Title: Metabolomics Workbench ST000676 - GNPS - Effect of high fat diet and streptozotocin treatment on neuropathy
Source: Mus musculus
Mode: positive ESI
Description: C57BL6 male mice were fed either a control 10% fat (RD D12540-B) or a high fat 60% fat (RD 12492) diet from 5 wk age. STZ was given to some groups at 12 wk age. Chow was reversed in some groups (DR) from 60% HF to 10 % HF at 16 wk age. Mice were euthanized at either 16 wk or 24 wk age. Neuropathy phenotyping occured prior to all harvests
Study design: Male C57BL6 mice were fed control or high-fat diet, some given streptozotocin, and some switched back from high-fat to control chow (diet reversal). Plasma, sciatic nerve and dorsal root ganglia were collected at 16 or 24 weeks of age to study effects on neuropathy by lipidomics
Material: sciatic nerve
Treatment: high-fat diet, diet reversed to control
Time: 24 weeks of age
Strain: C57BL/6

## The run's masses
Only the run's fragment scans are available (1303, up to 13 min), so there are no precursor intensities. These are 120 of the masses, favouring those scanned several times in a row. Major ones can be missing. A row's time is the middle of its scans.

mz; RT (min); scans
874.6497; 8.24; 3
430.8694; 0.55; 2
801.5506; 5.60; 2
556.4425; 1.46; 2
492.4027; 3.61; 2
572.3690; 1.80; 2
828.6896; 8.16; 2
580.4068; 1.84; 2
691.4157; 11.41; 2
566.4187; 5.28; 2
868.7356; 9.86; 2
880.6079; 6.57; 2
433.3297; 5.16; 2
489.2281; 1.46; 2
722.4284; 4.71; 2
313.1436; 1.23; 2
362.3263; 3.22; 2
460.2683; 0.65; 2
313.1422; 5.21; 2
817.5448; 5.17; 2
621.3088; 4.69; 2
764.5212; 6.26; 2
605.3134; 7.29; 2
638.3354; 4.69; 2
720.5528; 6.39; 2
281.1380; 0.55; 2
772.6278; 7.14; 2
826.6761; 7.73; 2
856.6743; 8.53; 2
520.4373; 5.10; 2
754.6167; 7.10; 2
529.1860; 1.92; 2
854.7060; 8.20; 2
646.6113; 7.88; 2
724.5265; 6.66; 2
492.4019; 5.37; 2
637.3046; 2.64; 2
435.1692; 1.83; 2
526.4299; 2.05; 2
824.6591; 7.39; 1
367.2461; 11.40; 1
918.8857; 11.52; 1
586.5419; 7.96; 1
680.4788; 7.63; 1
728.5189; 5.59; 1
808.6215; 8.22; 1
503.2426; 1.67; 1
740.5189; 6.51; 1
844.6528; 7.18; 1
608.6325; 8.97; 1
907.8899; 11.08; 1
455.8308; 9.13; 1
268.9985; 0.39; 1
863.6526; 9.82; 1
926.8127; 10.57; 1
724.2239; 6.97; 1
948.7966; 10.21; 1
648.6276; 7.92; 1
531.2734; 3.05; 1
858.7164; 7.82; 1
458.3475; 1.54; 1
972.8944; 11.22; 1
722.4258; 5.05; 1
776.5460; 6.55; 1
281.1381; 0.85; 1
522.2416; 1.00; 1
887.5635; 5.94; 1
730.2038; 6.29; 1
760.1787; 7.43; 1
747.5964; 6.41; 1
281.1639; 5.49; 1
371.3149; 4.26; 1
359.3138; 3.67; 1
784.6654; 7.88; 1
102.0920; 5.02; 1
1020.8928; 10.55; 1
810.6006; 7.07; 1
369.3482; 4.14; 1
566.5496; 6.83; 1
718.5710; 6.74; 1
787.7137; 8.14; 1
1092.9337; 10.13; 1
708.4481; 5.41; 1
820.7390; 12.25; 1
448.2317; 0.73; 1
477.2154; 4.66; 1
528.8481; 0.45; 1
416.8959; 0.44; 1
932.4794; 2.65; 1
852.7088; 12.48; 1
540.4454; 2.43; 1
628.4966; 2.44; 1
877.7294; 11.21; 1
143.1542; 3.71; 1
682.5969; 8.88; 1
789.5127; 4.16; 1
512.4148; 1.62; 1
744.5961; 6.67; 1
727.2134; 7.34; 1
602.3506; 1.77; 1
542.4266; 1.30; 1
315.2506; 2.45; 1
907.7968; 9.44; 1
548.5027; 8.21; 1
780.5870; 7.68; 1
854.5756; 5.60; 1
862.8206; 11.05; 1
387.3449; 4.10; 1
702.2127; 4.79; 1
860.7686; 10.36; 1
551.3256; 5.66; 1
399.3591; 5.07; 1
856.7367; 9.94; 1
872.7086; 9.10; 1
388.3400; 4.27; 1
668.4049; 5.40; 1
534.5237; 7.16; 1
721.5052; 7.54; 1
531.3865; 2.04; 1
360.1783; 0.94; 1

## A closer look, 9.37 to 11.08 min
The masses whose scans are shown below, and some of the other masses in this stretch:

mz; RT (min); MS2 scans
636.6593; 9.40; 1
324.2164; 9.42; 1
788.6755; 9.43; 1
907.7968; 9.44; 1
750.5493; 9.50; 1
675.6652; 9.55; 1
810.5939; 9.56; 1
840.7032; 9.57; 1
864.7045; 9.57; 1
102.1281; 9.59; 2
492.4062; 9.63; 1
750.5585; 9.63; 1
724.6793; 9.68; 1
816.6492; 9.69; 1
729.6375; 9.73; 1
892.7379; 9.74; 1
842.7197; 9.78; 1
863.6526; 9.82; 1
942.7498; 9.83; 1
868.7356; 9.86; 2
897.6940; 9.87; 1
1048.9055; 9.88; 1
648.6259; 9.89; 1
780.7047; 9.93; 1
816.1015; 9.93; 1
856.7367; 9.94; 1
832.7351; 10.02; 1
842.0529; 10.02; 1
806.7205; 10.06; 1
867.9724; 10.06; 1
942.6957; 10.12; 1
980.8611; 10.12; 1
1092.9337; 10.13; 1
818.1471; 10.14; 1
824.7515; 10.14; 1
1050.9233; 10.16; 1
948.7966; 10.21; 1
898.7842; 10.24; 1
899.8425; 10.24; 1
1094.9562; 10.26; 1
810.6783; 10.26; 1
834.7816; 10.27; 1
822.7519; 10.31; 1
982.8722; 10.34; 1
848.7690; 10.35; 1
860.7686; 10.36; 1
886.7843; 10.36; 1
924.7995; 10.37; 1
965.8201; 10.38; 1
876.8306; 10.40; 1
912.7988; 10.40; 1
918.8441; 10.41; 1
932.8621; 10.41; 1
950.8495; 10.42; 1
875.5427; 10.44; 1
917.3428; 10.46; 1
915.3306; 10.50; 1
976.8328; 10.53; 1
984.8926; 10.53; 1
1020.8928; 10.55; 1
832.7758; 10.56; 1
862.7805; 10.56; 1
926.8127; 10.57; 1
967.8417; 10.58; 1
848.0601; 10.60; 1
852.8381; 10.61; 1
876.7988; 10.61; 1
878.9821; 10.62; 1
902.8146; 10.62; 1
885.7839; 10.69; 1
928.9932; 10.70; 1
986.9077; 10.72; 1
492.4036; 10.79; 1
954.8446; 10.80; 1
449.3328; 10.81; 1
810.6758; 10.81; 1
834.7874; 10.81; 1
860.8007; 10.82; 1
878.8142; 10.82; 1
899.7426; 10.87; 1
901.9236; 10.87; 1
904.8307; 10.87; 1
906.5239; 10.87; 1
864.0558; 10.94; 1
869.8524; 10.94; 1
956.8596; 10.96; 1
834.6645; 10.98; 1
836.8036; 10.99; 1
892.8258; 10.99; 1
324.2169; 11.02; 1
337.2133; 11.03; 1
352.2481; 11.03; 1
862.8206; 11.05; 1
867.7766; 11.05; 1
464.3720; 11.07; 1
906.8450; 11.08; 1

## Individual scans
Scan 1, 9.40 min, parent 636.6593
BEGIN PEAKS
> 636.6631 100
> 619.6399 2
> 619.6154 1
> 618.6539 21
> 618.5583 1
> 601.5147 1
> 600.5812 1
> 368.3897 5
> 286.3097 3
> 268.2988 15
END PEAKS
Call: Tentatively N-[(2S,3R)-3-hydroxyoctadecan-2-yl]tetracosanamide, CCCCCCCCCCCCCCCCCCCCCCCC(=O)NC(C)C(O)CCCCCCCCCCCCCCC or a related isomer (C42H85NO2, [M+H]+). (p = 0.53).
Peak formulas, by exact mass:
636.6631: C42H86NO2+ precursor
619.6399: C42H83O2+ (loss of NH3)
618.6539: C42H84NO+ (loss of H2O)
368.3897: C24H50NO+
286.3097: C18H40NO+
268.2988: C18H38N+

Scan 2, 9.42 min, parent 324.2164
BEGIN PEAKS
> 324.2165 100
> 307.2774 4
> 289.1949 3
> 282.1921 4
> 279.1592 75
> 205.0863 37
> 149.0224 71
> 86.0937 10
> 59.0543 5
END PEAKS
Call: Ion formula C18H30NO4+; adduct and structure open. A better scan would help confirm this. (p = 0.96).
Peak formulas, by exact mass:
324.2165: C18H30NO4+ precursor
279.1592: C16H23O4+ (loss of C2H7N)
149.0224: C8H5O3+

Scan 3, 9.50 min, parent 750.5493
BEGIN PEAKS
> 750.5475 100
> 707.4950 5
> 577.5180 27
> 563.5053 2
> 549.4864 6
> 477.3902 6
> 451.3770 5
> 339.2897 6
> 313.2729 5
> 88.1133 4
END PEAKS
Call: Formula candidates: C43H76NO9+, score 0.47. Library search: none.

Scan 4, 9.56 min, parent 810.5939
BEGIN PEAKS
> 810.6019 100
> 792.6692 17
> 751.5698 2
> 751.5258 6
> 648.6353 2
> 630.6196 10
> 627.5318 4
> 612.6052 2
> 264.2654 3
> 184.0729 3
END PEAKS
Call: Tentative composition C44H86NNaO8P+. (p = 0.60). Class: Glycerophospholipids.
Peak formulas, by exact mass:
810.6019: C44H86NNaO8P+ precursor
751.5258: C41H77NaO8P+ (loss of C3H9N)
264.2654: C16H35NNa+

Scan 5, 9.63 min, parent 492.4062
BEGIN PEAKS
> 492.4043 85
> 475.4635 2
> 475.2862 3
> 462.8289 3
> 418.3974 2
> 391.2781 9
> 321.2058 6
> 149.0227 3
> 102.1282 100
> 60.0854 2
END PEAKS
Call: Tentative composition C30H54NO4+. (p = 0.81).
Peak formulas, by exact mass:
492.4043: C30H54NO4+ precursor
321.2058: C19H29O4+ (loss of C11H25N)

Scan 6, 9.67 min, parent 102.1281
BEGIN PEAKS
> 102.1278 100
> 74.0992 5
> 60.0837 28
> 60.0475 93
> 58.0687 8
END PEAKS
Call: Tentative composition C6H16N+.

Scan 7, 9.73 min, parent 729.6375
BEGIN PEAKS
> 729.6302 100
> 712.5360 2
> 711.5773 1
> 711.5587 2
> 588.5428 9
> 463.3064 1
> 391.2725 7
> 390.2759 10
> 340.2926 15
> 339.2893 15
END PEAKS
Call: Tentative composition C45H86NaO5+. This ion alone may not settle the call.

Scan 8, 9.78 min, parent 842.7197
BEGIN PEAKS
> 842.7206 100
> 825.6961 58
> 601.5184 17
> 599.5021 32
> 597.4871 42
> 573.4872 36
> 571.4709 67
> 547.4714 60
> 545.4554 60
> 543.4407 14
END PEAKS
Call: Level 3: TG 50:5 | C53H92O6 | [M+NH4]+.
Peak formulas, by exact mass:
842.7206: C53H96NO6+ precursor
825.6961: C53H93O6+ (loss of NH3)
601.5184: C39H69O4+
599.5021: C39H67O4+
597.4871: C39H65O4+
573.4872: C37H65O4+
571.4709: C37H63O4+
547.4714: C35H63O4+
545.4554: C35H61O4+
543.4407: C35H59O4+

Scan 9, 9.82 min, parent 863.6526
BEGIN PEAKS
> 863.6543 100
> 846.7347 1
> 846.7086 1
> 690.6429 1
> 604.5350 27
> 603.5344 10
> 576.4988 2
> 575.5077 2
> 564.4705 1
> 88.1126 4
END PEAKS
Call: Elutes with scan 8, and the two masses fit one molecule, C53H92O6, as [M+NH4]+ there and [M+K]+ here. So this ion is probably C53H92KO6+.
Peak formulas, by exact mass:
863.6543: C53H92KO6+ precursor
604.5350: C41H73K+•
603.5344: C39H71O4+

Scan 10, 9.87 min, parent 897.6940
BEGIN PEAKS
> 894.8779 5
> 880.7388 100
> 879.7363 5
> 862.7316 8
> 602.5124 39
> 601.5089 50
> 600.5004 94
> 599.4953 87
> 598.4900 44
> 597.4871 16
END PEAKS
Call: Tentative composition C57H94NaO6+. This ion alone may not settle the call.

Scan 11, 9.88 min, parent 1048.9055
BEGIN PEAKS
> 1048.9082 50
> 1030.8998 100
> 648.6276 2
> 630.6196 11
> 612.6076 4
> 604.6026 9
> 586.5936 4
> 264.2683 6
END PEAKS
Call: Tentative composition C64H122NO9+. (p = 0.89). Class: Sphingolipids.
Peak formulas, by exact mass:
1048.9082: C64H122NO9+ precursor
1030.8998: C64H120NO8+ (loss of H2O)
630.6196: C42H80NO2+
612.6076: C42H78NO+
604.6026: C40H78NO2+
586.5936: C40H76NO+
264.2683: C18H34N+

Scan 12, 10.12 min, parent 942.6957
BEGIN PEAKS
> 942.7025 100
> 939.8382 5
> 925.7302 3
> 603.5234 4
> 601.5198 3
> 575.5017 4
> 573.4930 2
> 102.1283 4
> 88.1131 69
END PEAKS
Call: Small ions: 102.1283 C6H16N+, 88.1131 C5H14N+. No confident formula. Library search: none.

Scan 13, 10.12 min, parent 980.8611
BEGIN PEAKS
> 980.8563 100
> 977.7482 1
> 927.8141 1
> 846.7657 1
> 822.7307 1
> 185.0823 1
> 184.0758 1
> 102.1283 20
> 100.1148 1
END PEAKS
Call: Tentative composition C63H114NO6+. (p = 0.72).
Peak formulas, by exact mass:
980.8563: C63H114NO6+ precursor
846.7657: C57H100NO3+ (loss of C6H14O3)
822.7307: C54H96NO4+ (loss of C9H18O2)
184.0758: C12H10NO+
102.1283: C6H16N+

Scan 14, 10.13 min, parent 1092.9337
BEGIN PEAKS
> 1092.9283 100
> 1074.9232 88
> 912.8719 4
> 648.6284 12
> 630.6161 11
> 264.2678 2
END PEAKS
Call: C66H126NO10+; most likely C66H125NO10 as [M+H]+. No structure assigned. (p = 0.99). Class: Sphingolipids.
Peak formulas, by exact mass:
1092.9283: C66H126NO10+ precursor
1074.9232: C66H124NO9+ (loss of H2O)
912.8719: C60H114NO4+ (loss of C6H12O6)
648.6284: C42H82NO3+
630.6161: C42H80NO2+
Ranked candidates for C66H125NO10 [M+H]+:
CCCCCCC=CCCCCCCCCCC(=O)OC1C(OCC(NC(=O)C(O)CCCCCCCCCCCCCCCCCCCCCC)C(O)C=CCCCCCCCCCCCCC)OC(CO)C(O)C1O (15%)
none of these (85%)

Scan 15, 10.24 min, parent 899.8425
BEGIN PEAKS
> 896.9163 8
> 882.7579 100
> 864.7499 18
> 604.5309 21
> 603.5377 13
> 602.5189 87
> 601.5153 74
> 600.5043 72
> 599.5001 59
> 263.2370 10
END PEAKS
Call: Tentative composition C59H111O5+. This ion alone may not settle the call. Some main peaks are unassigned, so the spectrum may be mixed.

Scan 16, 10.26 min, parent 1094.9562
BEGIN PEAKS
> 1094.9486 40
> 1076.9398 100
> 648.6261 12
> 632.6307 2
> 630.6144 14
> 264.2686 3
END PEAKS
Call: Tentatively CCCCCCCCCCCCCC=CC(O)C(COC1OC(CO)C(O)C(O)C1OC(=O)CCCCCCCCCCCCC)NC(=O)C(O)CCCCCCCCCCCCCCCCCCCCCCCCCC or a related isomer (C66H127NO10, [M+H]+). (p = 0.51). Class: Sphingolipids. A better scan would help confirm this.
Peak formulas, by exact mass:
1094.9486: C66H128NO10+ precursor
1076.9398: C66H126NO9+ (loss of H2O)
648.6261: C42H82NO3+
630.6144: C42H80NO2+

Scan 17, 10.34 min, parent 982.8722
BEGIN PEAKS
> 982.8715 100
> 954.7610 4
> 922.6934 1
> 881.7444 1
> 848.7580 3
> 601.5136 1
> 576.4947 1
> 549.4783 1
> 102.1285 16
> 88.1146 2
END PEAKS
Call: Tentative composition C63H116NO6+. (p = 0.72).
Peak formulas, by exact mass:
982.8715: C63H116NO6+ precursor
848.7580: C57H100O4+•
576.4947: C36H66NO4+

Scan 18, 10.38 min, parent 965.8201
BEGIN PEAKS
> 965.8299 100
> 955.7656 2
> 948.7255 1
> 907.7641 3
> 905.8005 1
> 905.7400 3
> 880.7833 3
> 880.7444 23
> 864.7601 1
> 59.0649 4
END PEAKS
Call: Tentative composition C61H109N2O6+. This ion alone may not settle the call.

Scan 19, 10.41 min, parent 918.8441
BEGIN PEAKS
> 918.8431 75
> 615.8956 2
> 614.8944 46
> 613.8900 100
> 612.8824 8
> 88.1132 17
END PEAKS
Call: Tentative composition C58H112NO6+. A better scan would help confirm this.

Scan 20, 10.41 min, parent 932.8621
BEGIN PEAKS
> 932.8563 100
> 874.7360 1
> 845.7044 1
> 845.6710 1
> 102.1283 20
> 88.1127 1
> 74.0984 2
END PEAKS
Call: Tentative composition C59H114NO6+. A better scan would help confirm this. (p = 0.79)

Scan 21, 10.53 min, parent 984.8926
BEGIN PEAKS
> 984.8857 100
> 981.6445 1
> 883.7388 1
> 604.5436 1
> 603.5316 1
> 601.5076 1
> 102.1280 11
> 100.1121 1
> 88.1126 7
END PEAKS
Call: Small ions: 102.1280 C6H16N+, 88.1126 C5H14N+. No confident formula. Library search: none.

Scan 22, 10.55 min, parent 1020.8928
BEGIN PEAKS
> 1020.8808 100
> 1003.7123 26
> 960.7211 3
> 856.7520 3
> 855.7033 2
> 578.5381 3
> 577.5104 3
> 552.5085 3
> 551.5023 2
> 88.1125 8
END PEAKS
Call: Tentative composition C66H118NO6+.

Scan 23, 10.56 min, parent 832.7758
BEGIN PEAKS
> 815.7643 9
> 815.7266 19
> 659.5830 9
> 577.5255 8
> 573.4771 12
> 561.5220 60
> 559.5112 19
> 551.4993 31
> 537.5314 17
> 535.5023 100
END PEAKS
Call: Tentative composition C53H102NO5+.

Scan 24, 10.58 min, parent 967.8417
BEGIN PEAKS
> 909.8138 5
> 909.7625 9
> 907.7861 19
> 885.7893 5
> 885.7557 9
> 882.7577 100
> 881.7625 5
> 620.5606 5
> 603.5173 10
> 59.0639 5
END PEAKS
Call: Tentative composition C61H111N2O6+. This ion alone may not settle the call. (p = 0.75).
Peak formulas, by exact mass:
909.7625: C57H101N2O6+ (loss of C4H10)
907.7861: C58H103N2O5+ (loss of C3H8O)
885.7893: C57H105O6+ (loss of C4H6N2)
882.7577: C56H100NO6+ (loss of C5H11N)
881.7625: C57H101O6+ (loss of C4H10N2)
620.5606: C39H74NO4+
603.5173: C38H69NO4+•

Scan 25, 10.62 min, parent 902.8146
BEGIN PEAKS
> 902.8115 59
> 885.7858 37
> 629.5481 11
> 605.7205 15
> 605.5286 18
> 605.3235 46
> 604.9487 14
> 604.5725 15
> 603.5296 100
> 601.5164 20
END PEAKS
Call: triacylglycerol; TG 54:3; C57H104O6; [M+NH4]+.
Peak formulas, by exact mass:
902.8115: C57H108NO6+ precursor
885.7858: C57H105O6+ (loss of NH3)
629.5481: C41H73O4+
601.5164: C39H69O4+

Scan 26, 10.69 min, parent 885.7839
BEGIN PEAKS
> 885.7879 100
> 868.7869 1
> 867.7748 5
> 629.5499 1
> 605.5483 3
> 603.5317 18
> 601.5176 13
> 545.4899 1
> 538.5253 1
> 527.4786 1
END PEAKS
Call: Comes out with scan 25, and the two masses fit one molecule, C57H104O6, as [M+NH4]+ there and [M+H]+ here. That would make the ion C57H105O6+.
Peak formulas, by exact mass:
885.7879: C57H105O6+ precursor
867.7748: C57H103O5+ (loss of H2O)
629.5499: C41H73O4+
605.5483: C39H73O4+
603.5317: C39H71O4+
601.5176: C39H69O4+
545.4899: C36H65O3+
527.4786: C36H63O2+

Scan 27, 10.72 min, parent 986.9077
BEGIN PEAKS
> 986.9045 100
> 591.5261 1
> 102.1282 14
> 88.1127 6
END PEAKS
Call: Tentative composition C63H120NO6+. (p = 0.72)

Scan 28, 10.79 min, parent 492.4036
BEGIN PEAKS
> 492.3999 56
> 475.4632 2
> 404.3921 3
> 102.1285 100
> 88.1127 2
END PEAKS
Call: Small ions: 102.1285 C6H16N+. Formula candidates: C30H54NO4+, score 0.66. Top candidate: [M+H]+ of C30H53NO4. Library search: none.

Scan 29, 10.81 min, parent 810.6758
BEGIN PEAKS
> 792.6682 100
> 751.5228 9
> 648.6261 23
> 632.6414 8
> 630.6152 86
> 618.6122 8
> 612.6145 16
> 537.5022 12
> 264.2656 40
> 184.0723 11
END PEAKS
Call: A weak lead: HexCer 42:2;O2, C48H91NO8, [M+H]+. (p = 0.53).
Peak formulas, by exact mass:
792.6682: C48H90NO7+ (loss of H2O)
648.6261: C42H82NO3+ (loss of C6H10O5)
630.6152: C42H80NO2+ (loss of C6H12O6)

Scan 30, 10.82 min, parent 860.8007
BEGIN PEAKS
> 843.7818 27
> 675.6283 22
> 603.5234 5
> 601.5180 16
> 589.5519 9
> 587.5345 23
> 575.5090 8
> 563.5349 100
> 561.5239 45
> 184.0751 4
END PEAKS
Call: Tentative composition C55H106NO5+. A better scan would help confirm this.

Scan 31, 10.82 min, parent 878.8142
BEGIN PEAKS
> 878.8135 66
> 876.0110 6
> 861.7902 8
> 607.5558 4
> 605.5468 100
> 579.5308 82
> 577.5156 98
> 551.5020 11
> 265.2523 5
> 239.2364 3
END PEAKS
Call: [M+NH4]+ of TG 52:1, C55H104O6 (rule-based lipid annotation). Only the total of carbons and double bonds is known.
Peak formulas, by exact mass:
878.8135: C55H108NO6+ precursor
861.7902: C55H105O6+ (loss of NH3)
605.5468: C39H73O4+
579.5308: C37H71O4+
577.5156: C37H69O4+
551.5020: C35H67O4+
265.2523: C18H33O+

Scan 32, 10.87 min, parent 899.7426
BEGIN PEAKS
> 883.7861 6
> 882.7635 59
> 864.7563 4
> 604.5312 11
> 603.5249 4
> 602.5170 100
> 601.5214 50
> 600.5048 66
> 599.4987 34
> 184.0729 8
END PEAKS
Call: Appears at about the same time as scan 31, and the two masses fit one molecule, C55H104O6, as [M+NH4]+ there and [M+K]+ here. So this ion is probably C55H104KO6+.

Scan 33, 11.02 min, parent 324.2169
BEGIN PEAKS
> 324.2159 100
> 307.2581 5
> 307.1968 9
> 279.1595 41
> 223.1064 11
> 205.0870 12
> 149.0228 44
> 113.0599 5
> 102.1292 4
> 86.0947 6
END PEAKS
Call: Tentative composition C18H30NO4+. The call may need more than this one scan. (p = 0.66).
Peak formulas, by exact mass:
324.2159: C18H30NO4+ precursor
279.1595: C16H23O4+ (loss of C2H7N)
149.0228: C8H5O3+
113.0599: C6H9O2+
Ranked candidates for C18H26O4 [M+NH4]+:
Dipentyl phthalate, CCCCCOC(=O)c1ccccc1C(=O)OCCCCC (24%)
none of these (76%)

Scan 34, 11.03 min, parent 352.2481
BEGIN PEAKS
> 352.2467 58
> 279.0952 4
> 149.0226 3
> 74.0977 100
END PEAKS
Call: Ion formula C20H34NO4+; adduct and structure open. A better scan would help confirm this.

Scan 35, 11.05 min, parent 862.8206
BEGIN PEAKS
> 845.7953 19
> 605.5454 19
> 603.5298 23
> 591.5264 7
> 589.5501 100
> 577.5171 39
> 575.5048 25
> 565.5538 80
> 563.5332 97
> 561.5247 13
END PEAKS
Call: Ion formula C55H108NO5+; adduct and structure open. A better scan would help confirm this.

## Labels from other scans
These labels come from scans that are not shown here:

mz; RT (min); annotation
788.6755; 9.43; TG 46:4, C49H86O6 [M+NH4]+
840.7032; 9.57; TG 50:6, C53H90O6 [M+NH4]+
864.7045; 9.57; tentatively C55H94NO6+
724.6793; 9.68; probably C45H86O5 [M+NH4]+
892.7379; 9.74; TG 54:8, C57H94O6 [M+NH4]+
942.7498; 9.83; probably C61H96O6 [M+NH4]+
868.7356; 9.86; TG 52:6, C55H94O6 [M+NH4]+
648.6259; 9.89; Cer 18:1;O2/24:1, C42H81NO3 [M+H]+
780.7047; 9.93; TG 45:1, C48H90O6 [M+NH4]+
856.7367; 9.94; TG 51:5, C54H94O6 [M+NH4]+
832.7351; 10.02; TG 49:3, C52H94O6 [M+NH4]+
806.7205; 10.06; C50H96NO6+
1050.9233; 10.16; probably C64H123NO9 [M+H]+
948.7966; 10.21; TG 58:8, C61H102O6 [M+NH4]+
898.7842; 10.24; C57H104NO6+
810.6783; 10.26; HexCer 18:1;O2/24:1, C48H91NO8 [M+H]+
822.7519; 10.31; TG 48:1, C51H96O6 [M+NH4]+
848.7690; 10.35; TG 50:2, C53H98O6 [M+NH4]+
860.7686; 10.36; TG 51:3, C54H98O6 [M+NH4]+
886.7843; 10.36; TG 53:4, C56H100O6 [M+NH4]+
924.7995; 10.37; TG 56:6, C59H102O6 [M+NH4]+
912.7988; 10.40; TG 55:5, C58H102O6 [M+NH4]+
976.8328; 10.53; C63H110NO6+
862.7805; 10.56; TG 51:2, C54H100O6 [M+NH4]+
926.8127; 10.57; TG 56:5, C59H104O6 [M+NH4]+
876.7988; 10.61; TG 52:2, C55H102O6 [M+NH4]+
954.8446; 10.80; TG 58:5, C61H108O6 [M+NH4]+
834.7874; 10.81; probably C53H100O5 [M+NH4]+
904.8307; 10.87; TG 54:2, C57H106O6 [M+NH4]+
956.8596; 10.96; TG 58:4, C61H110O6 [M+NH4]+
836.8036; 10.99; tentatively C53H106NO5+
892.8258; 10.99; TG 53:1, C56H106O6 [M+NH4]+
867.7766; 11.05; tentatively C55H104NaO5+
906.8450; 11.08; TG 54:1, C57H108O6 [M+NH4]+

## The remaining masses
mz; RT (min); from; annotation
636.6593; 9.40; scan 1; tentatively N-[(2S,3R)-3-hydroxyoctadecan-2-yl]tetracosanamide or an isomer, C42H85NO2 [M+H]+
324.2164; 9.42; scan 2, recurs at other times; probably C18H30NO4+ (perhaps background, or a peak's tail)
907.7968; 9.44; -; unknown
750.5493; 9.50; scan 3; unknown
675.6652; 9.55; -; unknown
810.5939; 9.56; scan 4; tentatively C44H86NNaO8P+
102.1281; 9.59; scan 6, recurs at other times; tentatively C6H16N+ (perhaps background, or a peak's tail)
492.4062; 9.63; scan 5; tentatively C30H54NO4+
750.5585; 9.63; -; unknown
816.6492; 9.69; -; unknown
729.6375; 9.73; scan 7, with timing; probably [M+Na]+ of the molecule that gives 724.6793 (C45H86O5)
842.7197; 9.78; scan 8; TG 50:5, C53H92O6 [M+NH4]+
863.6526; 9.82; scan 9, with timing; probably [M+K]+ of the molecule that gives 842.7197 (TG 50:5)
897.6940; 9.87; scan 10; tentatively C57H94NaO6+
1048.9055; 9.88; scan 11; tentatively C64H122NO9+
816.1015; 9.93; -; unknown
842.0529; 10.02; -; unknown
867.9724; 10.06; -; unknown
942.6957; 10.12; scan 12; unknown
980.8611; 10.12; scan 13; tentatively C63H114NO6+
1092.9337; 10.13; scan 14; probably C66H125NO10 [M+H]+
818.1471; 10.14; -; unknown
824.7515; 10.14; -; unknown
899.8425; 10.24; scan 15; tentatively C59H111O5+ (the spectrum may be mixed)
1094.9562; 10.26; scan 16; tentatively CCCCCCCCCCCCCC=CC(O)C(COC1OC(CO)C(O)C(O)C1OC(=O)CCCCCCCCCCCCC)NC(=O)C(O)CCCCCCCCCCCCCCCCCCCCCCCCCC or an isomer, C66H127NO10 [M+H]+
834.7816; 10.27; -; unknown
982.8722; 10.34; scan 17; tentatively C63H116NO6+
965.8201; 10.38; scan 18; tentatively C61H109N2O6+
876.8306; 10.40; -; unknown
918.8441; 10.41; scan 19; tentatively C58H112NO6+
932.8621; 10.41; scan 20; tentatively C59H114NO6+
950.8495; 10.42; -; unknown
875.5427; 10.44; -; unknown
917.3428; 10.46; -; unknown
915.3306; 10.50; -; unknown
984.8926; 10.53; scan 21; unknown
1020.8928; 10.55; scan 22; tentatively C66H118NO6+
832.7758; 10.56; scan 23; tentatively C53H102NO5+
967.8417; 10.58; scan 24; tentatively C61H111N2O6+
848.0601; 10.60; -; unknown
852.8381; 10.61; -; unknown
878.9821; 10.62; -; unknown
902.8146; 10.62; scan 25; TG 54:3, C57H104O6 [M+NH4]+
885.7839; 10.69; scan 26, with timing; probably [M+H]+ of the molecule that gives 902.8146 (TG 54:3)
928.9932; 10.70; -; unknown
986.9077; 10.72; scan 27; tentatively C63H120NO6+
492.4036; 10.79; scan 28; unknown
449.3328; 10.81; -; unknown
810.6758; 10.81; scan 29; tentatively HexCer 42:2;O2, C48H91NO8 [M+H]+
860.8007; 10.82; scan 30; tentatively C55H106NO5+
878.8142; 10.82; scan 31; TG 52:1, C55H104O6 [M+NH4]+
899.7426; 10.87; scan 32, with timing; probably [M+K]+ of the molecule that gives 878.8142 (TG 52:1)
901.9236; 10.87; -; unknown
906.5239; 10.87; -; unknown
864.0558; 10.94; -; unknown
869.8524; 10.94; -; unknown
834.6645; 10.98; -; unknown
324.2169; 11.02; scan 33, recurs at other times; tentatively C18H30NO4+ (perhaps background, or a peak's tail)
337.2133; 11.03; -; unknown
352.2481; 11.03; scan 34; probably C20H34NO4+
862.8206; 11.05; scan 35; probably C55H108NO5+
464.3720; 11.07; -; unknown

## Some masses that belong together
- At 9.68 min, 2 masses probably come from one molecule, C45H86O5: 724.6793 [M+NH4]+ and 729.6375 [M+Na]+.
- At 9.78 min, 2 masses probably come from one molecule, TG 50:5 (C53H92O6): 842.7197 [M+NH4]+ and 863.6526 [M+K]+.
- At 10.62 min, 2 masses probably come from one molecule, TG 54:3 (C57H104O6): 902.8146 [M+NH4]+ and 885.7839 [M+H]+.
- At 10.82 min, 2 masses probably come from one molecule, TG 52:1 (C55H104O6): 878.8142 [M+NH4]+ and 899.7426 [M+K]+.